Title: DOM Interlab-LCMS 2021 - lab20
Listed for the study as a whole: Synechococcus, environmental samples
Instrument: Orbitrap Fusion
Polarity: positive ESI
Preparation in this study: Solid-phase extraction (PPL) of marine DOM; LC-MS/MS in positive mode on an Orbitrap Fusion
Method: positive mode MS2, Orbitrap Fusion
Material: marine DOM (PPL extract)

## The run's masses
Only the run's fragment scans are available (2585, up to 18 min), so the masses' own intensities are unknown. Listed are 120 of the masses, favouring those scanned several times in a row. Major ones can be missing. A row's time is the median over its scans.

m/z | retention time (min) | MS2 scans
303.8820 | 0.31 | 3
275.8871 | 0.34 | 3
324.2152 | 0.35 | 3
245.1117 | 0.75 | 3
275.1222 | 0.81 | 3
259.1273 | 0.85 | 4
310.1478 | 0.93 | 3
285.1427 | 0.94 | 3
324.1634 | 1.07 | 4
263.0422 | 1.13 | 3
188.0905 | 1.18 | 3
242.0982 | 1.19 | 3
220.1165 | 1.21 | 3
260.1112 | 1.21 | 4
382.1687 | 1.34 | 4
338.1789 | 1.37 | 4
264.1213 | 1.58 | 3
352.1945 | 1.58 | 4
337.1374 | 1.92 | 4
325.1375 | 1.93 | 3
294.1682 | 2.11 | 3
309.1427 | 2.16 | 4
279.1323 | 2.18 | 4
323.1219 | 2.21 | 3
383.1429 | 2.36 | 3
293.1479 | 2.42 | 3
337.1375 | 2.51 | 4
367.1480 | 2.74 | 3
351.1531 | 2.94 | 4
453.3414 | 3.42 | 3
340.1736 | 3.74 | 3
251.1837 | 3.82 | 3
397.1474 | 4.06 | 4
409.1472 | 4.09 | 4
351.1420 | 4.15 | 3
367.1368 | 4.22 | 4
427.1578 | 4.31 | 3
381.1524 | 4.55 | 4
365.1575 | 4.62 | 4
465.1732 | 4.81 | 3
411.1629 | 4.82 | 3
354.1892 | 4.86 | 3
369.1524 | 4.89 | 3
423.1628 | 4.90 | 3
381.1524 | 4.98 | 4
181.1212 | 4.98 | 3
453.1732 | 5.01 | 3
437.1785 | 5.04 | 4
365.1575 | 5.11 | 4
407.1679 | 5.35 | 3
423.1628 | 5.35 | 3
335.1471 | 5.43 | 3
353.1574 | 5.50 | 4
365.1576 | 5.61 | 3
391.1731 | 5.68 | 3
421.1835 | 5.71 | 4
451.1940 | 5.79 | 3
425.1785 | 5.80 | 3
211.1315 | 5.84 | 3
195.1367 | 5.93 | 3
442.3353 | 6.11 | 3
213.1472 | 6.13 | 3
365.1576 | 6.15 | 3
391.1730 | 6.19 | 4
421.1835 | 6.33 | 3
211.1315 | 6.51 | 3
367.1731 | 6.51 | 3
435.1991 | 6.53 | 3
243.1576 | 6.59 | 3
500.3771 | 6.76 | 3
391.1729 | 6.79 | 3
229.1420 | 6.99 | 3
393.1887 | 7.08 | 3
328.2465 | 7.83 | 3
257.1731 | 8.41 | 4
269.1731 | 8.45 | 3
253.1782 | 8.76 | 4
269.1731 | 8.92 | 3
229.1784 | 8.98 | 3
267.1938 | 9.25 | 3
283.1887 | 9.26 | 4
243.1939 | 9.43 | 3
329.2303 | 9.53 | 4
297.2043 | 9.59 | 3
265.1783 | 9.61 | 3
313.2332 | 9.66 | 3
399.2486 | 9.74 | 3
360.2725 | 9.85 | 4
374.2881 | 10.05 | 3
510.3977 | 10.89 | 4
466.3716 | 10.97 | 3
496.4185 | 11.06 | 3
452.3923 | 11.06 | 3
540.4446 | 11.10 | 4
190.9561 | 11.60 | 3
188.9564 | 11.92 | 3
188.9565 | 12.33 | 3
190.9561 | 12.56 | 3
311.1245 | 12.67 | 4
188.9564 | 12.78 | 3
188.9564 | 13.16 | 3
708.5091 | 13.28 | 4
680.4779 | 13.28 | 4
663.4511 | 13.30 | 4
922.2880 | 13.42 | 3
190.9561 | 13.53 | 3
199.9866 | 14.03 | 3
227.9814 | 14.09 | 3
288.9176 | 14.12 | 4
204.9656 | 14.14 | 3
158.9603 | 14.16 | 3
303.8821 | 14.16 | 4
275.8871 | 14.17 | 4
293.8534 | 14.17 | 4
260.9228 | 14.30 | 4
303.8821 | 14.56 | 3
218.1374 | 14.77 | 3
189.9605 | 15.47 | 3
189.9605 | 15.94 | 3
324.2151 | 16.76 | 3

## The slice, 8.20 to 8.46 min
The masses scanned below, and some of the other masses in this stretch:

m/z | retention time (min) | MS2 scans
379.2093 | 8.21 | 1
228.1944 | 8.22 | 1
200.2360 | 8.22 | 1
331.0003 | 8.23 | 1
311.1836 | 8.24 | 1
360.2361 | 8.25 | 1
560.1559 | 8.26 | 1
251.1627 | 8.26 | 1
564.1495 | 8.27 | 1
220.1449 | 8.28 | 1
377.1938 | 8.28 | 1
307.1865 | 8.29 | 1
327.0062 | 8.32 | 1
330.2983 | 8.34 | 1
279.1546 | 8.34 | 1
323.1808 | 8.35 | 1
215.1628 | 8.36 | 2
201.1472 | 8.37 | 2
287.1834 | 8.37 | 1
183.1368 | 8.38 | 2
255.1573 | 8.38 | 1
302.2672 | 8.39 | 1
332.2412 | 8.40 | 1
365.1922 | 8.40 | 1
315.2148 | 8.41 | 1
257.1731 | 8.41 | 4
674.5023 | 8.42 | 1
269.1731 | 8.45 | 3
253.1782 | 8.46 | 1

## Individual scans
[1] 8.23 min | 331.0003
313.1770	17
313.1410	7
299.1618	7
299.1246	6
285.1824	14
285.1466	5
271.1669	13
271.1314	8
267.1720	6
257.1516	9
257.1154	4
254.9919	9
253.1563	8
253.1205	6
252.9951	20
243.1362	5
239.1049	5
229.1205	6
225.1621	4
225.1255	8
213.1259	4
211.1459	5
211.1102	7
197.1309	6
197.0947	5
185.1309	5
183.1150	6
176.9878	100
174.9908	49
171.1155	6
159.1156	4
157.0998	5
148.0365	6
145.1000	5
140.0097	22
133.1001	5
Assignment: Unassigned.

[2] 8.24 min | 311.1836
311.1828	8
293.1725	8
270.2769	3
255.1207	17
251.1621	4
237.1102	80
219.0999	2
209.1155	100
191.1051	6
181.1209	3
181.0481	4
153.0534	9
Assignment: C17H27O5+; most likely C17H26O5 as [M+H]+. No structure assigned.
Annotated peaks:
  153.0534: C8H9O3+ loss of C9H18O2
  191.1051: C12H15O2+ loss of C5H12O3
  209.1155: C12H17O3+ loss of C5H10O2
  237.1102: C13H17O4+ loss of C4H10O
  255.1207: C13H19O5+ loss of C4H8
  293.1725: C17H25O4+ loss of H2O
  311.1828: precursor

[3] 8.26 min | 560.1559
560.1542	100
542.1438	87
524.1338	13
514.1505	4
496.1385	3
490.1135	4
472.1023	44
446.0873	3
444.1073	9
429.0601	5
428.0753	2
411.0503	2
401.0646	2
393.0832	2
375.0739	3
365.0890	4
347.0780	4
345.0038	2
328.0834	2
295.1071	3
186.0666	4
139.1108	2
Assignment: Precursor loses H2O to 542.1438, 2 H2O to 524.1338.

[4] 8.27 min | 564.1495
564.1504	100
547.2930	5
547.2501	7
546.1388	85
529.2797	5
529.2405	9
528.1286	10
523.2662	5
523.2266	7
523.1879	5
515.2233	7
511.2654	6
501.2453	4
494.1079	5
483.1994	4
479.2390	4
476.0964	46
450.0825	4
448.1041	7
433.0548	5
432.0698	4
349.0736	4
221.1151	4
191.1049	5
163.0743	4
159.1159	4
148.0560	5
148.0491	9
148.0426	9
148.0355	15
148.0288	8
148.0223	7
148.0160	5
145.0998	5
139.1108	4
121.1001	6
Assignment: Precursor loses H2O to 546.1388, 2 H2O to 528.1286. By mass alone: 148.0491 C7H6N3O+, 145.0998 C11H13+, 121.1001 C9H13+.

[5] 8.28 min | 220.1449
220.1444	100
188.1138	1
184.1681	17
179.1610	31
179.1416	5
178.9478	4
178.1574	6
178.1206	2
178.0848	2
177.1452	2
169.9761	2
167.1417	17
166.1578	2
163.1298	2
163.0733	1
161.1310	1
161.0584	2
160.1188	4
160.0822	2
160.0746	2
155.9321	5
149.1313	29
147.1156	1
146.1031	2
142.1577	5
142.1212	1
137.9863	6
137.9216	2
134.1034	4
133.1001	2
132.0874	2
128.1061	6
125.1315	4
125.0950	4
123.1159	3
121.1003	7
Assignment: Precursor loses HCl to 184.1681. By mass alone: 167.1417 C11H19O+, 149.1313 C11H17+, 142.1577 C9H20N+, 133.1001 C10H13+, 128.1061 C7H14NO+, 125.1315 C9H17+, 125.0950 C8H13O+, 123.1159 C9H15+, 121.1003 C9H13+.

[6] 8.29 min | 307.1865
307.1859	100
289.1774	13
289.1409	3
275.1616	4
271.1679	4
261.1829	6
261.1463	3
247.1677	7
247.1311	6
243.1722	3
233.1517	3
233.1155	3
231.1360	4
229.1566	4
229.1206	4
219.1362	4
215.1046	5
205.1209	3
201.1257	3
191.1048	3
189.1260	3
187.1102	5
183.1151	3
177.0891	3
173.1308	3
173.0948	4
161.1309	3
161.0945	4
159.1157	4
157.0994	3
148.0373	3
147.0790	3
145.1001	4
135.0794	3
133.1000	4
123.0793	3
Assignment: By mass alone: 123.0793 C8H11O+.

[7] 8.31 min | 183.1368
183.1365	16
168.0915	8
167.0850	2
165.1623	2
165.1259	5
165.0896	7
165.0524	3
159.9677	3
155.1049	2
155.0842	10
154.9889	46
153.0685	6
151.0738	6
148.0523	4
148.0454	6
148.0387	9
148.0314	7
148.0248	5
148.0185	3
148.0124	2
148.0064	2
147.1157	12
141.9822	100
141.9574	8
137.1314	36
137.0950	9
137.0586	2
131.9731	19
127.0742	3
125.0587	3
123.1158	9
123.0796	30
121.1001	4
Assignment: Ion formula C11H19O2+; adduct and structure open. Much of the strong signal is not assigned to this ion.

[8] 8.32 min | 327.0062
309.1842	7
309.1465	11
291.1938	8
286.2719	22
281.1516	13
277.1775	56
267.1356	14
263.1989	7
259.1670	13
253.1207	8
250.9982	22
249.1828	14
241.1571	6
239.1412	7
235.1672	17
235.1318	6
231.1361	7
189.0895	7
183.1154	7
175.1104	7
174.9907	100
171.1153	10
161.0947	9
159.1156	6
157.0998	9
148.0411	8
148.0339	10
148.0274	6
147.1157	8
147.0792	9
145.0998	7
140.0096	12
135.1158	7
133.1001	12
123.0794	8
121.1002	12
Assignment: C9H19Cl3O4P+; most likely C9H18Cl3O4P as [M+H]+. No structure assigned.

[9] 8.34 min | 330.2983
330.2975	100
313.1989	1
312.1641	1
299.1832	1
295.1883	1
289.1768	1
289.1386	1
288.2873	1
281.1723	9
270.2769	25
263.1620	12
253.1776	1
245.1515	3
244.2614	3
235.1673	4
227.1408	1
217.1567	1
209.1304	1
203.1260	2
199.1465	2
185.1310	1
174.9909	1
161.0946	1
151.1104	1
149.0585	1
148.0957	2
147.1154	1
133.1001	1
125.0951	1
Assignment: C19H40NO3+; most likely C19H39NO3 as [M+H]+. No structure assigned.
Annotated peaks:
  148.0957: C6H14NO3+ loss of C13H26
  244.2614: C15H34NO+ loss of C4H6O2
  270.2769: C17H36NO+ loss of C2H4O2
  330.2975: precursor

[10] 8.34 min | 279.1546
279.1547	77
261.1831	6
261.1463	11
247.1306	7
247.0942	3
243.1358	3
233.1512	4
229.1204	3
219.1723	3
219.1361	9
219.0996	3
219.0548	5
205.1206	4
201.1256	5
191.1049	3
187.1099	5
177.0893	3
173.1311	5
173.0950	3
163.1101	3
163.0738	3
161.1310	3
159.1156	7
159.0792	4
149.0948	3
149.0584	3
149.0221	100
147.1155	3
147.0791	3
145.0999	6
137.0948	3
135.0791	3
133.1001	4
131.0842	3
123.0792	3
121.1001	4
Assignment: Ion formula C14H24NaO4+; adduct and structure open. Another ion of the same compound would help confirm this.

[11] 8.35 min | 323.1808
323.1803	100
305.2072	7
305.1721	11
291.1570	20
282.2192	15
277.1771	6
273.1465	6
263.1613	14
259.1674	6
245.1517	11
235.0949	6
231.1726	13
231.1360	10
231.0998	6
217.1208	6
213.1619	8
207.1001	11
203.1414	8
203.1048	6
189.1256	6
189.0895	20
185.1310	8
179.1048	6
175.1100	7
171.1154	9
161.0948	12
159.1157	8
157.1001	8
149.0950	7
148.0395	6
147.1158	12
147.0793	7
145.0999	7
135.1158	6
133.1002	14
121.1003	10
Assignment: C16H28NaO5+; most likely C16H28O5 as [M+Na]+. No structure assigned. Another ion of the same compound would help confirm this.
Annotated peaks:
  121.1003: C9H13+
  133.1002: C10H13+
  135.1158: C10H15+ loss of C6H13NaO5
  145.0999: C11H13+
  147.0793: C10H11O+
  147.1158: C11H15+
  149.0950: C10H13O+
  157.1001: C12H13+
  159.1157: C12H15+
  161.0948: C11H13O+
  171.1154: C13H15+
  175.1100: C12H15O+
  179.1048: C11H15O2+
  185.1310: C14H17+
  189.1256: C13H17O+
  203.1048: C13H15O2+
  203.1414: C14H19O+
  217.1208: C14H17O2+
  231.1360: C15H19O2+
  231.1726: C16H23O+
  245.1517: C16H21O2+
  263.1613: C16H23O3+
  323.1803: precursor

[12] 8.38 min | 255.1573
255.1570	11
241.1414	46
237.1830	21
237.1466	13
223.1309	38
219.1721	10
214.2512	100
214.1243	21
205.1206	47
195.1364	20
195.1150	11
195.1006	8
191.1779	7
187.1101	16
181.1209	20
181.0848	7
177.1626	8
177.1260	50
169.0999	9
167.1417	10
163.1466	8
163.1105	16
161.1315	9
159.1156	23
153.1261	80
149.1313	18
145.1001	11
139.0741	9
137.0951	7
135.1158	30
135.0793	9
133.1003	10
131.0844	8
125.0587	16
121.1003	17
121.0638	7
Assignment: C14H23O4+; most likely C14H22O4 as [M+H]+. No structure assigned.
Annotated peaks:
  121.0638: C8H9O+ loss of C6H14O3
  121.1003: C9H13+ loss of C5H10O4
  125.0587: C7H9O2+ loss of C7H14O2
  131.0844: C10H11+
  133.1003: C10H13+ loss of C4H10O4
  135.0793: C9H11O+ loss of C5H12O3
  135.1158: C10H15+ loss of C4H8O4
  137.0951: C9H13O+ loss of C5H10O3
  139.0741: C8H11O2+ loss of C6H12O2
  145.1001: C11H13+
  149.1313: C11H17+ loss of C3H6O4
  153.1261: C10H17O+ loss of C4H6O3
  159.1156: C12H15+
  161.1315: C12H17+ loss of C2H6O4
  163.1105: C11H15O+ loss of C3H8O3
  163.1466: C12H19+ loss of C2H4O4
  167.1417: C11H19O+ loss of C3H4O3
  169.0999: C13H13+
  177.1260: C12H17O+ loss of C2H6O3
  177.1626: C13H21+ loss of CH2O4
  181.0848: C10H13O3+ loss of C4H10O
  181.1209: C11H17O2+ loss of C3H6O2
  187.1101: C13H15O+
  195.1006: C11H15O3+ loss of C3H8O
  195.1364: C12H19O2+ loss of C2H4O2
  205.1206: C13H17O2+
  223.1309: C13H19O3+ loss of CH4O
  237.1466: C14H21O3+ loss of H2O
  241.1414: C13H21O4+ loss of CH2
  255.1570: precursor

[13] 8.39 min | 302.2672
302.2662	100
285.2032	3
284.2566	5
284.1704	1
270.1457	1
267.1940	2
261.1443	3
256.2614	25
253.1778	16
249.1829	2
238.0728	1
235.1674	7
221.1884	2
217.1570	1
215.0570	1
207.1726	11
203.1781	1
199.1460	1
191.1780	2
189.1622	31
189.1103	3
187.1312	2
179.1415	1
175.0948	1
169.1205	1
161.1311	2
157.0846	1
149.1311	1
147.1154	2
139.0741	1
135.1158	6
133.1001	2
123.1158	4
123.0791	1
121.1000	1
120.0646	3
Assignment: [M+H]+ of C17H35NO3; probably CCCCCCCCCCCCCNC(C(=O)O)C(C)O or a near isomer. Likely class: Carboxylic acids and derivatives.
Annotated peaks:
  120.0646: C4H10NO3+ loss of C13H26
  123.1158: C9H15+
  133.1001: C10H13+
  135.1158: C10H15+
  147.1154: C11H15+
  149.1311: C11H17+
  157.0846: C8H13O3+
  161.1311: C12H17+
  187.1312: C10H19O3+ loss of C7H17N
  189.1622: C14H21+
  191.1780: C14H23+
  207.1726: C14H23O+
  221.1884: C15H25O+
  256.2614: C16H34NO+ loss of CH2O2
  284.2566: C17H34NO2+ loss of H2O
  302.2662: precursor
Candidates for C17H35NO3 [M+H]+, with the chance of each:
  CCCCCCCCCCCCCNC(C(=O)O)C(C)O 36%
  something else 64%

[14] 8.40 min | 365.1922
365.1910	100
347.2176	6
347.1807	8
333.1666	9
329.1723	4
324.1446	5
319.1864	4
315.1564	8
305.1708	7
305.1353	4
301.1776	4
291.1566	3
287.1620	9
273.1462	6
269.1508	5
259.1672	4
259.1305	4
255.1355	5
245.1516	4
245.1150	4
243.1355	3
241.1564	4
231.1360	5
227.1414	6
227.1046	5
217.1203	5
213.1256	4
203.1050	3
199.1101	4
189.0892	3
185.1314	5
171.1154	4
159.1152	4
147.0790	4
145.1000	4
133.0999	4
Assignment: C20H29O6+; most likely C20H28O6 as [M+H]+. No structure assigned.
Annotated peaks:
  133.0999: C10H13+
  145.1000: C11H13+
  147.0790: C10H11O+
  159.1152: C12H15+
  171.1154: C13H15+ loss of C7H14O6
  185.1314: C14H17+ loss of C6H12O6
  189.0892: C12H13O2+ loss of C8H16O4
  199.1101: C14H15O+ loss of C6H14O5
  203.1050: C13H15O2+ loss of C7H14O4
  213.1256: C15H17O+ loss of C5H12O5
  217.1203: C14H17O2+ loss of C6H12O4
  227.1414: C16H19O+ loss of C4H10O5
  231.1360: C15H19O2+ loss of C5H10O4
  241.1564: C17H21O+ loss of C3H8O5
  243.1355: C16H19O2+ loss of C4H10O4
  245.1150: C15H17O3+ loss of C5H12O3
  245.1516: C16H21O2+ loss of C4H8O4
  255.1355: C17H19O2+
  259.1305: C16H19O3+ loss of C4H10O3
  259.1672: C17H23O2+ loss of C3H6O4
  269.1508: C18H21O2+
  273.1462: C17H21O3+ loss of C3H8O3
  287.1620: C18H23O3+ loss of C2H6O3
  291.1566: C17H23O4+ loss of C3H6O2
  301.1776: C19H25O3+ loss of CH2O2 + H2O
  305.1353: C17H21O5+ loss of C3H8O
  315.1564: C19H23O4+
  329.1723: C20H25O4+ loss of 2 H2O
  333.1666: C19H25O5+ loss of CH4O
  365.1910: precursor

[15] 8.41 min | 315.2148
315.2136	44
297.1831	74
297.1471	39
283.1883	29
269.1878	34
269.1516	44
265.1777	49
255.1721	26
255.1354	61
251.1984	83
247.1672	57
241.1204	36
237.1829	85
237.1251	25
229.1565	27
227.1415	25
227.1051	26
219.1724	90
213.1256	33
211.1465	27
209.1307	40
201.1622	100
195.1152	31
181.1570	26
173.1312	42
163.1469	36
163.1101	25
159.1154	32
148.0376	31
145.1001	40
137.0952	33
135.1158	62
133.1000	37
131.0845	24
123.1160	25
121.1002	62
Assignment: C17H31O5+; most likely C17H30O5 as [M+H]+. No structure assigned.
Annotated peaks:
  121.1002: C9H13+ loss of C8H18O5
  123.1160: C9H15+ loss of C8H16O5
  131.0845: C10H11+
  133.1000: C10H13+
  135.1158: C10H15+ loss of C7H16O5
  137.0952: C9H13O+ loss of C8H18O4
  145.1001: C11H13+
  159.1154: C12H15+
  163.1101: C11H15O+
  163.1469: C12H19+ loss of C5H12O5
  173.1312: C13H17+
  181.1570: C12H21O+ loss of C5H10O4
  201.1622: C15H21+
  211.1465: C16H19+
  213.1256: C15H17O+
  219.1724: C15H23O+
  227.1415: C16H19O+
  229.1565: C16H21O+
  237.1829: C15H25O2+ loss of C2H6O3
  247.1672: C16H23O2+
  251.1984: C16H27O2+ loss of CH2O2 + H2O
  265.1777: C16H25O3+
  283.1883: C16H27O4+ loss of CH4O
  315.2136: precursor

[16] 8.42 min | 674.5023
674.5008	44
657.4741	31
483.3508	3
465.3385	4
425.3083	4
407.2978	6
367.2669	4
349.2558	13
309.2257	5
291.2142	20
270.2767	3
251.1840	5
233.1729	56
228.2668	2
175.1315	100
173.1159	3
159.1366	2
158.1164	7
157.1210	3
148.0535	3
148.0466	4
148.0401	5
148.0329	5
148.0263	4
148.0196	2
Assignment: Tentatively PPG (11), CC(O)COC(C)COC(C)COC(C)COC(C)COC(C)COC(C)COC(C)COC(C)COC(C)COC(C)CO or a related isomer (C33H68O12, [M+NH4]+).
Annotated peaks:
  158.1164: C8H16NO2+
  175.1315: C9H19O3+
  233.1729: C12H25O4+
  251.1840: C12H27O5+
  291.2142: C15H31O5+
  309.2257: C15H33O6+
  349.2558: C18H37O6+
  367.2669: C18H39O7+
  425.3083: C21H45O8+
  657.4741: C33H69O12+ loss of NH3
  674.5008: precursor
Candidates for C33H68O12 [M+NH4]+, with the chance of each:
  PPG (11), CC(O)COC(C)COC(C)COC(C)COC(C)COC(C)COC(C)COC(C)COC(C)COC(C)COC(C)CO 28%
  something else 72%

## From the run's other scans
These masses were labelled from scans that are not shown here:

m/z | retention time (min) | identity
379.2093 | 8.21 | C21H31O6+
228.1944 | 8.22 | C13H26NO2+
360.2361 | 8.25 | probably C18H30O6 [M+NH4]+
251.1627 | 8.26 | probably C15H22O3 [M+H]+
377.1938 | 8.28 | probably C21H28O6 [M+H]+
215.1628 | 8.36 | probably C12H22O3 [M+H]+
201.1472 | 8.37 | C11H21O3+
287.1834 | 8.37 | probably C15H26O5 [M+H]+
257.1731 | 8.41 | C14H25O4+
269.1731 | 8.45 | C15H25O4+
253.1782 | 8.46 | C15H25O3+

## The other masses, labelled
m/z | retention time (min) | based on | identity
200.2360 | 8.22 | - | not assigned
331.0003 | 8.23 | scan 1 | not assigned
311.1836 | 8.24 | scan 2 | probably C17H26O5 [M+H]+
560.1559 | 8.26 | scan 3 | not assigned
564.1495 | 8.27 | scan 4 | not assigned
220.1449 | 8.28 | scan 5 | not assigned
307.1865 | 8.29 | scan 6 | not assigned
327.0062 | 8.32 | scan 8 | probably C9H18Cl3O4P [M+H]+
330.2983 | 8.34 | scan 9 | probably C19H39NO3 [M+H]+
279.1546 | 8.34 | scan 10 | probably C14H24NaO4+
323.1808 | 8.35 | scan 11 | probably C16H28O5 [M+Na]+
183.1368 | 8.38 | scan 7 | probably C11H19O2+ (the spectrum may be mixed)
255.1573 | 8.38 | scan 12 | probably C14H22O4 [M+H]+
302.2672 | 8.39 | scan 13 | likely CCCCCCCCCCCCCNC(C(=O)O)C(C)O or an isomer, C17H35NO3 [M+H]+
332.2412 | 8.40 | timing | probably [M+NH4]+ of the molecule that gives 315.2148 (C17H30O5)
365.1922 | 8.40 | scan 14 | probably C20H28O6 [M+H]+
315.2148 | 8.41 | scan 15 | probably C17H30O5 [M+H]+
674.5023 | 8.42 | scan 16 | tentatively PPG (11) or an isomer, C33H68O12 [M+NH4]+, usually a lab contaminant

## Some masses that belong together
- At 8.41 min, 2 masses probably come from one molecule, C17H30O5: 315.2148 [M+H]+ and 332.2412 [M+NH4]+.